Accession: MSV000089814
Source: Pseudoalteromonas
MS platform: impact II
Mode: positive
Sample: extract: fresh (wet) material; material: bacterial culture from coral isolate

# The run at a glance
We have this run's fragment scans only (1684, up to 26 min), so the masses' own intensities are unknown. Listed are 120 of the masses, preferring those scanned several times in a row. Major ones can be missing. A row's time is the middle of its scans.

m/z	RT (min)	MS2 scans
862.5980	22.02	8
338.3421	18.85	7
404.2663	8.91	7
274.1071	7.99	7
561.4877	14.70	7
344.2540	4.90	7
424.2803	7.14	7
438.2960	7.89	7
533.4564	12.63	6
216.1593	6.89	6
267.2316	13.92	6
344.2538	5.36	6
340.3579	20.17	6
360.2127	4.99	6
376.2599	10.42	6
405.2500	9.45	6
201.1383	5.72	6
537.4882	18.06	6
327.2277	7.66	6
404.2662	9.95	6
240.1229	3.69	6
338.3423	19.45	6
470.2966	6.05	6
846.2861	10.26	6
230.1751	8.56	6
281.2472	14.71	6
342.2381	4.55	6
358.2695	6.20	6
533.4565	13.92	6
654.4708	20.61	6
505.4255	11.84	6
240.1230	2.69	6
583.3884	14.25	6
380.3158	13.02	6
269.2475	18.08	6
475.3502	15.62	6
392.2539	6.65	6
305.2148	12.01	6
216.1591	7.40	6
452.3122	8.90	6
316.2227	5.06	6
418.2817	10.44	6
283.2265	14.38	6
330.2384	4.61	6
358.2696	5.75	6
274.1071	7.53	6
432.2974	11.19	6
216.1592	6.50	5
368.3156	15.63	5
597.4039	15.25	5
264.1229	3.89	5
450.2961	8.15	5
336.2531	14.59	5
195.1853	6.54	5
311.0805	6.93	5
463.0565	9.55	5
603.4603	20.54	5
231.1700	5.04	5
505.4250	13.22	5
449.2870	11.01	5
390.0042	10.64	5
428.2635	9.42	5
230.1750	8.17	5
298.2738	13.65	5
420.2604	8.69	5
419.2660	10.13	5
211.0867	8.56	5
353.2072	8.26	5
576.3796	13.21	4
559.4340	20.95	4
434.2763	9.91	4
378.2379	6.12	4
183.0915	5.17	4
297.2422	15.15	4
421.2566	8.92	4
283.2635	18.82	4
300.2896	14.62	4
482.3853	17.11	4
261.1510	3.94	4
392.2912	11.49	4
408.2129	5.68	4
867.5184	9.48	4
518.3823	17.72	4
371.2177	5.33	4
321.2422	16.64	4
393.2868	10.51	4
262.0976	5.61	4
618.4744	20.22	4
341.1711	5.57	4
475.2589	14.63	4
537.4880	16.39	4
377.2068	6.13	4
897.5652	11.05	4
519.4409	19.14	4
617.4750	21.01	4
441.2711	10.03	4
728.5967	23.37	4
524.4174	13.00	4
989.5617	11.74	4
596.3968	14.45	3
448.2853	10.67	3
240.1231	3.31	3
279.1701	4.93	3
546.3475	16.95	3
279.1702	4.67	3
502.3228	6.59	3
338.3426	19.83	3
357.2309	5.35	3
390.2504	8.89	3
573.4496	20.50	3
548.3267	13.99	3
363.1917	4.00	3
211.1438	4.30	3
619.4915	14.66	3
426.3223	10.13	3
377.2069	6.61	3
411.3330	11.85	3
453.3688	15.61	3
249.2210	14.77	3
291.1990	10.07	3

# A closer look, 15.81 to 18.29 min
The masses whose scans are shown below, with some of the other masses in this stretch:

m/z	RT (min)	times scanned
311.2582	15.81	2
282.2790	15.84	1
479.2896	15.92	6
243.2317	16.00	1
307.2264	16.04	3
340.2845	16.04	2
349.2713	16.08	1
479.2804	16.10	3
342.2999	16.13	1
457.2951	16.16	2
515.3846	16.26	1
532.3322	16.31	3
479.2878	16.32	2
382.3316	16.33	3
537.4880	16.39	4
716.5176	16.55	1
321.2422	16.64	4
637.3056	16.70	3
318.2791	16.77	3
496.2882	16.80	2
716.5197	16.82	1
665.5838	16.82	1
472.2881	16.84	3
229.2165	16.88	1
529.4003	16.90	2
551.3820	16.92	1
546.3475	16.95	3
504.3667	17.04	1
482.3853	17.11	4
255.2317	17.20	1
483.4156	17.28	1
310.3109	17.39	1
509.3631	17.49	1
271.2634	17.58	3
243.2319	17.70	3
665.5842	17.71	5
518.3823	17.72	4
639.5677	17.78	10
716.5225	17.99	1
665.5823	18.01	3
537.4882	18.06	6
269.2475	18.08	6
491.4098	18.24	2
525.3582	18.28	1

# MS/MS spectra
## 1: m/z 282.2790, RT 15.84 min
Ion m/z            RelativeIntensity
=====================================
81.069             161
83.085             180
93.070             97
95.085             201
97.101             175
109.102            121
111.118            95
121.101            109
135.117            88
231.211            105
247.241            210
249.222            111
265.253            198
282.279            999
[M+H]+ of C18H35NO. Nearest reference: FA 18:1 amide; the fit is partial.
Fragment ions:
  81.069: C6H9+
  83.085: C6H11+ loss of C12H25NO
  93.070: C7H9+
  95.085: C7H11+ loss of C11H25NO
  97.101: C7H13+ loss of C11H23NO
  109.102: C8H13+ loss of C10H23NO
  111.118: C8H15+ loss of C10H21NO
  121.101: C9H13+
  135.117: C10H15+
  247.241: C18H31+ loss of H2O + NH3
  265.253: C18H33O+ loss of NH3
  282.279: C18H36NO+ precursor

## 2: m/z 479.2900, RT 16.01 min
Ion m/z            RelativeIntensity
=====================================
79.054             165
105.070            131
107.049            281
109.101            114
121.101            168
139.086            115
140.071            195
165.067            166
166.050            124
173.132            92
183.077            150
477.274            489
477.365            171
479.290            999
Ion C29H39N2O4+, likely [M+H]+ of C29H38N2O4; structure open.
Ranked candidates for C29H38N2O4 [M+H]+:
  Ikarugamycin, CCC1C(C)CC2C1C=CC1C3CC=CC(=O)NCCCC4NC(=O)C(=C(O)C=CC3CC12)C4=O 0.46
  pactamide C, CCC1CC2CC3C=CC=CC(=O)NCCCC4NC(=O)C(=C4O)C(=O)C=CC=CCC3C2C1C 0.09
  not listed 0.45
Fragment ions:
  79.054: C6H7+
  105.070: C8H9+
  107.049: C7H7O+
  109.101: C8H13+
  121.101: C9H13+
  139.086: C7H11N2O+
  140.071: C7H10NO2+
  165.067: C8H9N2O2+
  166.050: C8H8NO3+
  173.132: C13H17+
  183.077: C8H11N2O3+
  479.290: C29H39N2O4+ precursor

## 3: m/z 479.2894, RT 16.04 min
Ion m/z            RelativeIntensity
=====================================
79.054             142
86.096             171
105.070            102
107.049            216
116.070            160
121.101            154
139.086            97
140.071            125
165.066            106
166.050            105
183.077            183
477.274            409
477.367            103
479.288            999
Ion C29H39N2O4+, likely [M+H]+ of C29H38N2O4; structure open. This scan alone may not settle the call.
Ranked candidates for C29H38N2O4 [M+H]+:
  Ikarugamycin, CCC1C(C)CC2C1C=CC1C3CC=CC(=O)NCCCC4NC(=O)C(=C(O)C=CC3CC12)C4=O 0.42
  pactamide C, CCC1CC2CC3C=CC=CC(=O)NCCCC4NC(=O)C(=C4O)C(=O)C=CC=CCC3C2C1C 0.08
  not listed 0.50
Fragment ions:
  79.054: C6H7+
  86.096: C5H12N+
  105.070: C8H9+
  107.049: C7H7O+
  116.070: C5H10NO2+
  121.101: C9H13+
  139.086: C7H11N2O+
  140.071: C7H10NO2+
  165.066: C8H9N2O2+
  166.050: C8H8NO3+
  183.077: C8H11N2O3+
  479.288: C29H39N2O4+ precursor

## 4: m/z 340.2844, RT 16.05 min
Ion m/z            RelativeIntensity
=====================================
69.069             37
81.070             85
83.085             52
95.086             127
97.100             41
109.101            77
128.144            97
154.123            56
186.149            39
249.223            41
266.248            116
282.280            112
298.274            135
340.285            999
Best ion formula, uncertain: C20H38NO3+.
Fragment ions:
  69.069: C5H9+
  81.070: C6H9+
  83.085: C6H11+
  95.086: C7H11+
  97.100: C7H13+
  109.101: C8H13+
  128.144: C8H18N+
  154.123: C9H16NO+ loss of C11H22O2
  186.149: C10H20NO2+ loss of C10H18O
  266.248: C17H32NO+ loss of C3H6O2
  282.280: C18H36NO+ loss of C2H2O2
  298.274: C18H36NO2+ loss of C2H2O
  340.285: C20H38NO3+ precursor

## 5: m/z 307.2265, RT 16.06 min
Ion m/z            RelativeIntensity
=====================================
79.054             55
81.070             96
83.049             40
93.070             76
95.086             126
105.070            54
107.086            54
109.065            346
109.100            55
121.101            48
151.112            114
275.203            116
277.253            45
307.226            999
Ion formula C19H31O3+; adduct and structure open.
Fragment ions:
  79.054: C6H7+
  81.070: C6H9+
  83.049: C5H7O+
  93.070: C7H9+
  95.086: C7H11+
  105.070: C8H9+
  107.086: C8H11+
  109.065: C7H9O+ loss of C12H22O2
  109.100: C8H13+ loss of C11H18O3
  121.101: C9H13+ loss of C10H18O3
  151.112: C10H15O+ loss of C9H16O2
  307.226: C19H31O3+ precursor

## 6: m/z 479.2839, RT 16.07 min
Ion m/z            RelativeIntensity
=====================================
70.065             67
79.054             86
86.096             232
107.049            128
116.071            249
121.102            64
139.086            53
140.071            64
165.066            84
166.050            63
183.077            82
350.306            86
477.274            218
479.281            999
By mass alone: 140.071 C7H10NO2+, 139.086 C7H11N2O+, 116.071 C5H10NO2+, 107.049 C7H7O+, 86.096 C5H12N+, 79.054 C6H7+, 70.065 C4H8N+. Possible markers: 86.096 (leucine or isoleucine immonium), 70.065 (proline immonium). Formula: undetermined. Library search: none.

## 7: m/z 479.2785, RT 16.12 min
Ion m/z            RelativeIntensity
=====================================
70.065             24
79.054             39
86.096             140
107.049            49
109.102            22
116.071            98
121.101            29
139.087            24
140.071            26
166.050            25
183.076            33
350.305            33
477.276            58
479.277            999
By mass alone: 140.071 C7H10NO2+, 139.087 C7H11N2O+, 121.101 C9H13+, 116.071 C5H10NO2+, 107.049 C7H7O+, 86.096 C5H12N+, 79.054 C6H7+, 70.065 C4H8N+. Possible markers: 86.096 (leucine or isoleucine immonium), 70.065 (proline immonium). Formula: undetermined. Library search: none.

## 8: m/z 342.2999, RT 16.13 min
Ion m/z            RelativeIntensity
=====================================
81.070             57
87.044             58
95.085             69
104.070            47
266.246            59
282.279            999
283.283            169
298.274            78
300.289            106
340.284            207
Ion C20H40NO3+, likely [M+H]+ of C20H39NO3; structure open.
Fragment ions:
  81.070: C6H9+
  87.044: C4H7O2+
  95.085: C7H11+
  104.070: C4H10NO2+
  282.279: C18H36NO+ loss of C2H4O2
  298.274: C18H36NO2+ loss of C2H4O
  300.289: C18H38NO2+ loss of C2H2O

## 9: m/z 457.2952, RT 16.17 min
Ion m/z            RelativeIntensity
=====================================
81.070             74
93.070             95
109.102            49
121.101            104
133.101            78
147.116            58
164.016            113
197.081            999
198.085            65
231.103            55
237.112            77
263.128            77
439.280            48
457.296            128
Best ion formula, uncertain: C28H41O5+. Another ion of the same compound would help confirm this.
Fragment ions:
  81.070: C6H9+
  93.070: C7H9+
  121.101: C9H13+
  133.101: C10H13+
  147.116: C11H15+
  197.081: C10H13O4+
  237.112: C13H17O4+
  263.128: C15H19O4+ loss of C13H22O
  457.296: C28H41O5+ precursor

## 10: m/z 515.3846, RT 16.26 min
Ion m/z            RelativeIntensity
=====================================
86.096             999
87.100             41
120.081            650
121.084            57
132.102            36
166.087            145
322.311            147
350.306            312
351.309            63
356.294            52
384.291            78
Ion C31H51N2O4+, likely [M+H]+ of C31H50N2O4; structure open. Likely class: Carboxylic acids and derivatives.
Ranked candidates for C31H50N2O4 [M+H]+:
  CCCCCCC=CCCCCCCCC(=O)NC(C(=O)NC(Cc1ccccc1)C(=O)O)C(C)CC (in silico) 0.10
  CCCCCCC=CCCCCCCCC(=O)NC(Cc1ccccc1)C(=O)NC(C(=O)O)C(C)CC (in silico) 0.05
  CCCCCCC=CCCCCCCCC(=O)NC(CC(C)C)C(=O)NC(Cc1ccccc1)C(=O)O (in silico) 0.05
  not listed 0.80
Fragment ions:
  86.096: C5H12N+
  120.081: C8H10N+
  166.087: C9H12NO2+
  322.311: C21H40NO+ loss of C10H11NO3
  350.306: C22H40NO2+ loss of C9H11NO2
  356.294: C24H38NO+ loss of C7H13NO3
  384.291: C25H38NO2+ loss of C6H13NO2

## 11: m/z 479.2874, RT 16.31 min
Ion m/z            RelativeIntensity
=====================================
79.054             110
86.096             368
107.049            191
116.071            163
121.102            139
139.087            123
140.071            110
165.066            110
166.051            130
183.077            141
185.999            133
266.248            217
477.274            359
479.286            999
By mass alone: 140.071 C7H10NO2+, 139.087 C7H11N2O+, 121.102 C9H13+, 116.071 C5H10NO2+, 107.049 C7H7O+, 86.096 C5H12N+, 79.054 C6H7+. Possible markers: 86.096 (leucine or isoleucine immonium). Formula: undetermined. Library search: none.

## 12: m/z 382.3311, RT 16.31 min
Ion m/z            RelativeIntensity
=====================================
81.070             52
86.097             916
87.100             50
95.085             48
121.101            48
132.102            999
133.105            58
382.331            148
Ion C23H44NO3+, likely [M+H]+ of C23H43NO3; structure open. Likely class: Carboxylic acids and derivatives.
Fragment ions:
  81.070: C6H9+
  86.097: C5H12N+
  95.085: C7H11+
  121.101: C9H13+
  132.102: C6H14NO2+
  382.331: C23H44NO3+ precursor

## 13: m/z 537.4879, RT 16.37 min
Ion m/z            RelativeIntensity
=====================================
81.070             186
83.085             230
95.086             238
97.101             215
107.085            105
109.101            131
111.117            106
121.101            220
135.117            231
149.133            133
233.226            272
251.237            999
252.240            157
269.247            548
Ion formula C34H65O4+; adduct and structure open.
Fragment ions:
  81.070: C6H9+
  83.085: C6H11+
  95.086: C7H11+
  97.101: C7H13+
  107.085: C8H11+
  109.101: C8H13+
  111.117: C8H15+
  121.101: C9H13+
  135.117: C10H15+
  149.133: C11H17+
  233.226: C17H29+
  251.237: C17H31O+
  269.247: C17H33O2+

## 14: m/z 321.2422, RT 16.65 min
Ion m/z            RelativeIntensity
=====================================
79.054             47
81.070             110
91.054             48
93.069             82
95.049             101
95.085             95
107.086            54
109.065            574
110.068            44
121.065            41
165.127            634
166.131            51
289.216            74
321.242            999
Ion formula C20H33O3+; adduct and structure open.
Ranked candidates for C20H32O3 [M+H]+:
  methyl (E)-9-(3-methyl-5-pentylfuran-2-yl)non-8-enoate, CCCCCc1cc(C)c(C=CCCCCCCC(=O)OC)o1 0.48
  6-Oxocativic acid, CC1=CC(=O)C2C(C)(C)CCCC2(C)C1CCC(C)CC(=O)O 0.06
  not listed 0.46
Fragment ions:
  79.054: C6H7+
  81.070: C6H9+
  91.054: C7H7+
  93.069: C7H9+
  95.049: C6H7O+
  95.085: C7H11+
  107.086: C8H11+
  109.065: C7H9O+
  121.065: C8H9O+
  165.127: C11H17O+ loss of C9H16O2
  289.216: C19H29O2+ loss of CH4O
  321.242: C20H33O3+ precursor

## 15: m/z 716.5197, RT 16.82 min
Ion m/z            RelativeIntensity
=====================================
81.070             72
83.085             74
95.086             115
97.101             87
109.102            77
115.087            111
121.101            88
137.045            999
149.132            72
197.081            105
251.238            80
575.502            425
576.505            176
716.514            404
Lipid: PE 34:2 (C39H74NO8P, [M+H]+).
Fragment ions:
  81.070: C6H9+
  83.085: C6H11+
  95.086: C7H11+
  97.101: C7H13+
  109.102: C8H13+
  121.101: C9H13+
  149.132: C11H17+
  197.081: C10H13O4+
  251.238: C17H31O+
  575.502: C37H67O4+ loss of C2H8NO4P
  716.514: C39H75NO8P+ precursor

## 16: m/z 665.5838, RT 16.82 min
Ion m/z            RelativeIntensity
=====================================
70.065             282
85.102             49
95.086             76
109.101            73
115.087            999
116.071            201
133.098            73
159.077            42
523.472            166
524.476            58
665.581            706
Tentatively CCCCCCCCCC=CCCCCCCCCCC(=O)OC(CCCCCC)CCCCCCC(=O)NC(CCCN)C(=O)O or a related isomer (C40H76N2O5, [M+H]+). Likely class: Carboxylic acids and derivatives.
Fragment ions:
  70.065: C4H8N+
  85.102: C6H13+
  95.086: C7H11+
  109.101: C8H13+
  115.087: C5H11N2O+
  116.071: C5H10NO2+
  159.077: C6H11N2O3+
  523.472: C33H63O4+ loss of C7H14N2O
  665.581: C40H77N2O5+ precursor

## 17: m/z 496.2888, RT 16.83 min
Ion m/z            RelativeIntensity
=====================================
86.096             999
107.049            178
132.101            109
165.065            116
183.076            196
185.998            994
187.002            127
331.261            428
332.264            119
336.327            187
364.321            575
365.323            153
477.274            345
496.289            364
Best ion formula, uncertain: C29H39N2O5+. What was isolated is the M+1 isotope of that ion.

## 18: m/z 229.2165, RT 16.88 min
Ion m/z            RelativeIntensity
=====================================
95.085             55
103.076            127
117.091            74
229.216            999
Ion C14H29O2+, likely [M+H]+ of C14H28O2; structure open.
Ranked candidates for C14H28O2 [M+H]+:
  Ethyl dodecanoate, CCCCCCCCCCCC(=O)OCC 0.33
  Dodecyl acetate, CCCCCCCCCCCCOC(C)=O 0.16
  Methyl tridecanoate, CCCCCCCCCCCCC(=O)OC 0.07
  not listed 0.44
Fragment ions:
  95.085: C7H11+
  103.076: C5H11O2+ loss of C9H18
  117.091: C6H13O2+ loss of C8H16
  229.216: C14H29O2+ precursor

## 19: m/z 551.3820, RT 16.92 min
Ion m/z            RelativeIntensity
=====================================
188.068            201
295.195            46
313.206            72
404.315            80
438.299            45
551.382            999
Best ion formula, uncertain: C32H52N2NaO4+.
Fragment ions:
  188.068: C9H11NNaO2+
  551.382: C32H52N2NaO4+ precursor

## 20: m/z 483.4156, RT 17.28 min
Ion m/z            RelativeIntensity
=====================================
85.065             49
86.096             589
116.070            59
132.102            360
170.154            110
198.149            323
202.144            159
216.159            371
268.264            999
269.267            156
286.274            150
Best ion formula, uncertain: C28H55N2O4+.
Fragment ions:
  85.065: C5H9O+
  86.096: C5H12N+
  116.070: C5H10NO2+
  132.102: C6H14NO2+
  170.154: C10H20NO+
  198.149: C11H20NO2+
  202.144: C10H20NO3+
  216.159: C11H22NO3+
  268.264: C17H34NO+
  286.274: C17H36NO2+ loss of C11H19NO2

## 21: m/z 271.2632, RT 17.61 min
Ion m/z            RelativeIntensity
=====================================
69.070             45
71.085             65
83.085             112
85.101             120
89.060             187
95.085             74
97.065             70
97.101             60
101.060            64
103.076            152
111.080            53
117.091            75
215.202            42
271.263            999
Ion C17H35O2+, likely [M+H]+ of C17H34O2; structure open. Likely class: Fatty Acyls.
Fragment ions:
  69.070: C5H9+
  71.085: C5H11+
  83.085: C6H11+ loss of C11H24O2
  85.101: C6H13+ loss of C11H22O2
  95.085: C7H11+
  97.065: C6H9O+
  97.101: C7H13+ loss of C10H22O2
  101.060: C5H9O2+ loss of C12H26
  103.076: C5H11O2+ loss of C12H24
  111.080: C7H11O+
  117.091: C6H13O2+ loss of C11H22
  271.263: C17H35O2+ precursor

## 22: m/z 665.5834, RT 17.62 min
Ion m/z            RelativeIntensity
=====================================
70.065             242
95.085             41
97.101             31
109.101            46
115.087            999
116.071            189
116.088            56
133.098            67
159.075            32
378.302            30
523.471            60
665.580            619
Ion C40H77N2O5+, likely [M+H]+ of C40H76N2O5; structure open. Likely class: Carboxylic acids and derivatives.
Ranked candidates for C40H76N2O5 [M+H]+:
  CCCCCCCCC=CC(CCCCCCC(=O)NC(CCCN)C(=O)O)OC(=O)CCCCCCCCCCCCCCCC 0.16
  CCCCCCCCCCCCCC(CC(=O)NC(CCCN)C(=O)O)OC(=O)CCCCCCCCCC1CC1CCCCCC 0.09
  CCCCCCCCC=CCCCC(CCCCCCCC(=O)NC(CCCN)C(=O)O)OC(=O)CCCCCCCCCCCC 0.03
  not listed 0.72
Fragment ions:
  70.065: C4H8N+
  95.085: C7H11+
  109.101: C8H13+
  115.087: C5H11N2O+
  116.071: C5H10NO2+
  133.098: C5H13N2O2+
  523.471: C33H63O4+ loss of C7H14N2O
  665.580: C40H77N2O5+ precursor

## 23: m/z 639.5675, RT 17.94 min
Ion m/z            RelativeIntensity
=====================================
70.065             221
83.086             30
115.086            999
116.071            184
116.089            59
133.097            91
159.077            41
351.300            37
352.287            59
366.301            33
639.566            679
Ion C38H75N2O5+, likely [M+H]+ of C38H74N2O5; structure open. Likely class: Carboxylic acids and derivatives.
Ranked candidates for C38H74N2O5 [M+H]+:
  CCCCCCCCCCCCCCCCC(=O)OC(CCCCCCCCCCCCC)CC(=O)NC(CCCN)C(=O)O (in silico) 0.08
  CCCCCCCCCCCCCCCCC(=O)OC(CCCCCCCC)CCCCCCC(=O)NC(CCCN)C(=O)O 0.03
  CC(C)CCCCCCCCCCCCCC(=O)OC(CCCCCCCCCCC(C)C)CC(=O)NC(CCCN)C(=O)O (in silico) 0.03
  not listed 0.86
Fragment ions:
  70.065: C4H8N+
  115.086: C5H11N2O+
  116.071: C5H10NO2+
  133.097: C5H13N2O2+
  159.077: C6H11N2O3+
  639.566: C38H75N2O5+ precursor

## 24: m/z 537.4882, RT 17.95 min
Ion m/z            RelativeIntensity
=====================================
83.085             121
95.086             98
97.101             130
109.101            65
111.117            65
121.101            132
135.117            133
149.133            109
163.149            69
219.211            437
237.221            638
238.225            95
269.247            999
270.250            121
Ion formula C34H65O4+; adduct and structure open.
Fragment ions:
  83.085: C6H11+
  95.086: C7H11+
  97.101: C7H13+
  109.101: C8H13+
  111.117: C8H15+
  121.101: C9H13+
  135.117: C10H15+
  149.133: C11H17+
  163.149: C12H19+
  219.211: C16H27+
  237.221: C16H29O+
  269.247: C17H33O2+

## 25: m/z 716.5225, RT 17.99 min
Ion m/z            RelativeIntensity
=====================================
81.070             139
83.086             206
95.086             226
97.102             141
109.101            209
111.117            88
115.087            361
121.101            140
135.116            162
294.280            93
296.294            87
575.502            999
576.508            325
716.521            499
PE 34:2, C39H74NO8P, [M+H]+; phosphatidylethanolamine by its class-specific fragments. Sum composition; the individual chains are not resolved.
Fragment ions:
  81.070: C6H9+
  83.086: C6H11+
  95.086: C7H11+
  97.102: C7H13+
  109.101: C8H13+
  111.117: C8H15+
  121.101: C9H13+
  135.116: C10H15+
  294.280: C19H36NO+
  296.294: C19H38NO+
  575.502: C37H67O4+ loss of C2H8NO4P
  716.521: C39H75NO8P+ precursor

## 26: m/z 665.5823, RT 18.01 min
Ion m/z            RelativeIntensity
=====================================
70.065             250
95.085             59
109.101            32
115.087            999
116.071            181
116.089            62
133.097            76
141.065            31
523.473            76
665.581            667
Tentatively CCCCCCCCCC=CCCCCCCCCCC(=O)OC(CCCCCC)CCCCCCC(=O)NC(CCCN)C(=O)O or a related isomer (C40H76N2O5, [M+H]+). Likely class: Carboxylic acids and derivatives.
Fragment ions:
  70.065: C4H8N+
  95.085: C7H11+
  115.087: C5H11N2O+
  116.071: C5H10NO2+
  133.097: C5H13N2O2+
  523.473: C33H63O4+ loss of C7H14N2O
  665.581: C40H77N2O5+ precursor

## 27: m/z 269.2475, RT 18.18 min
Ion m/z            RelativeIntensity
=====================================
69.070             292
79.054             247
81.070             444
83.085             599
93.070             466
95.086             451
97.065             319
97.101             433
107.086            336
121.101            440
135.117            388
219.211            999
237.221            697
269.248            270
Ion formula C17H33O2+; adduct and structure open. Likely class: Fatty Acyls. Possibly formed in the source.
Fragment ions:
  69.070: C5H9+
  79.054: C6H7+
  81.070: C6H9+ loss of C11H24O2
  83.085: C6H11+ loss of C11H22O2
  93.070: C7H9+
  95.086: C7H11+ loss of C10H22O2
  97.065: C6H9O+ loss of C11H24O
  97.101: C7H13+ loss of C10H20O2
  107.086: C8H11+
  121.101: C9H13+
  135.117: C10H15+
  219.211: C16H27+
  237.221: C16H29O+ loss of CH4O
  269.248: C17H33O2+ precursor

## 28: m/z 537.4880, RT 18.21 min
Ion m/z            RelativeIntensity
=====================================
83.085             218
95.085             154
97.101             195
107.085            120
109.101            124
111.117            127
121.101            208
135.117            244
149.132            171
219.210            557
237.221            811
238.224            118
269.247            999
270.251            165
Ion formula C34H65O4+; adduct and structure open. Likely class: Fatty Acyls.
Fragment ions:
  83.085: C6H11+
  95.085: C7H11+
  97.101: C7H13+
  107.085: C8H11+
  109.101: C8H13+
  111.117: C8H15+
  121.101: C9H13+
  135.117: C10H15+
  149.132: C11H17+
  219.210: C16H27+
  237.221: C16H29O+
  269.247: C17H33O2+

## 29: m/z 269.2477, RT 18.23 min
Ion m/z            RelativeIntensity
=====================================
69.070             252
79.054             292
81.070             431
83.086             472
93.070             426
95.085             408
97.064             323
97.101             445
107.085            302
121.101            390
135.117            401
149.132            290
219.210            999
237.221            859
Ion formula C17H33O2+; adduct and structure open. Likely class: Fatty Acyls. Possibly formed in the source.
Fragment ions:
  69.070: C5H9+
  79.054: C6H7+
  81.070: C6H9+ loss of C11H24O2
  83.086: C6H11+ loss of C11H22O2
  93.070: C7H9+
  95.085: C7H11+ loss of C10H22O2
  97.064: C6H9O+ loss of C11H24O
  97.101: C7H13+ loss of C10H20O2
  107.085: C8H11+
  121.101: C9H13+
  135.117: C10H15+
  219.210: C16H27+
  237.221: C16H29O+ loss of CH4O

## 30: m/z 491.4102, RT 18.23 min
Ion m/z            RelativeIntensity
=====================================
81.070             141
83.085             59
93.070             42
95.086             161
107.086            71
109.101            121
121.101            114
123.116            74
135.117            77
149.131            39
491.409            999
Best ion formula, uncertain: C31H55O4+.
Fragment ions:
  81.070: C6H9+
  83.085: C6H11+
  93.070: C7H9+
  95.086: C7H11+
  107.086: C8H11+
  109.101: C8H13+
  121.101: C9H13+
  123.116: C9H15+
  135.117: C10H15+
  491.409: C31H55O4+ precursor

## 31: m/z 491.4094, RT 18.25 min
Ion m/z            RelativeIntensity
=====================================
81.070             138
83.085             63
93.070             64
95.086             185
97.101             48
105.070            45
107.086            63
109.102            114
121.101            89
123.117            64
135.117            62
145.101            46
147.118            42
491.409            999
Ion formula C31H55O4+; adduct and structure open.
Fragment ions:
  81.070: C6H9+
  83.085: C6H11+
  93.070: C7H9+
  95.086: C7H11+
  97.101: C7H13+
  105.070: C8H9+
  107.086: C8H11+
  121.101: C9H13+
  123.117: C9H15+
  135.117: C10H15+
  145.101: C11H13+
  491.409: C31H55O4+ precursor

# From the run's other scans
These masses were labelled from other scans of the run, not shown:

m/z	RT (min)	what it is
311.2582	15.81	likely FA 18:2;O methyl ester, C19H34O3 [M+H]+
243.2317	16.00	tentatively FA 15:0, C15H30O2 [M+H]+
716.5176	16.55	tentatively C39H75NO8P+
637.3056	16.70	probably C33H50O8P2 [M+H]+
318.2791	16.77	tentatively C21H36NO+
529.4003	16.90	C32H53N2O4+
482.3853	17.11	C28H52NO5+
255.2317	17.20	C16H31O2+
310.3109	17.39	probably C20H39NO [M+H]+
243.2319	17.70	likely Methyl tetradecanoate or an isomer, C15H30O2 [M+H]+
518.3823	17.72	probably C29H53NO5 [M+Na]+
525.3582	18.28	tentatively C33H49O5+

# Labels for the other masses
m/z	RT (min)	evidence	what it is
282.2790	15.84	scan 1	tentatively FA 18:1 amide or an isomer, C18H35NO [M+H]+, usually a lab contaminant
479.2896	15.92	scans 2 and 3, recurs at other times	probably C29H38N2O4 [M+H]+ (perhaps background, or a peak's tail)
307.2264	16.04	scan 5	C19H31O3+
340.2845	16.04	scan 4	tentatively C20H38NO3+
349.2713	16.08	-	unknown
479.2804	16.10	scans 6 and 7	unknown
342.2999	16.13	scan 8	probably C20H39NO3 [M+H]+
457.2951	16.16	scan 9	tentatively C28H41O5+
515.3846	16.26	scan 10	probably C31H50N2O4 [M+H]+
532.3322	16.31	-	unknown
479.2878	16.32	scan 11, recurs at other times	unknown (perhaps background, or a peak's tail)
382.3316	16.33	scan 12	probably C23H43NO3 [M+H]+
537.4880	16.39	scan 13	C34H65O4+
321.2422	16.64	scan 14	C20H33O3+
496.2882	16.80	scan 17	perhaps an isotope peak of C29H39N2O5+
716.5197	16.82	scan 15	PE 34:2, C39H74NO8P [M+H]+
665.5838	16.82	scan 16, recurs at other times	tentatively CCCCCCCCCC=CCCCCCCCCCC(=O)OC(CCCCCC)CCCCCCC(=O)NC(CCCN)C(=O)O or an isomer, C40H76N2O5 [M+H]+ (perhaps background, or a peak's tail)
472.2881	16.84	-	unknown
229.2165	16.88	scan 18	probably C14H28O2 [M+H]+
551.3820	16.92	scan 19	tentatively C32H52N2NaO4+
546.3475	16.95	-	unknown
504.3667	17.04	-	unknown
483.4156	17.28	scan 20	tentatively C28H55N2O4+
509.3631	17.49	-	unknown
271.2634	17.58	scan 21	probably C17H34O2 [M+H]+
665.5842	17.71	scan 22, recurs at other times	probably C40H76N2O5 [M+H]+ (perhaps background, or a peak's tail)
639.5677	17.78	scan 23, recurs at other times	probably C38H74N2O5 [M+H]+ (perhaps background, or a peak's tail)
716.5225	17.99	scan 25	PE 34:2, C39H74NO8P [M+H]+
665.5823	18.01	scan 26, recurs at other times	tentatively CCCCCCCCCC=CCCCCCCCCCC(=O)OC(CCCCCC)CCCCCCC(=O)NC(CCCN)C(=O)O or an isomer, C40H76N2O5 [M+H]+ (perhaps background, or a peak's tail)
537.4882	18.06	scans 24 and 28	C34H65O4+
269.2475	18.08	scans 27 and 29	C17H33O2+
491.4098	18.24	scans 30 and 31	tentatively C31H55O4+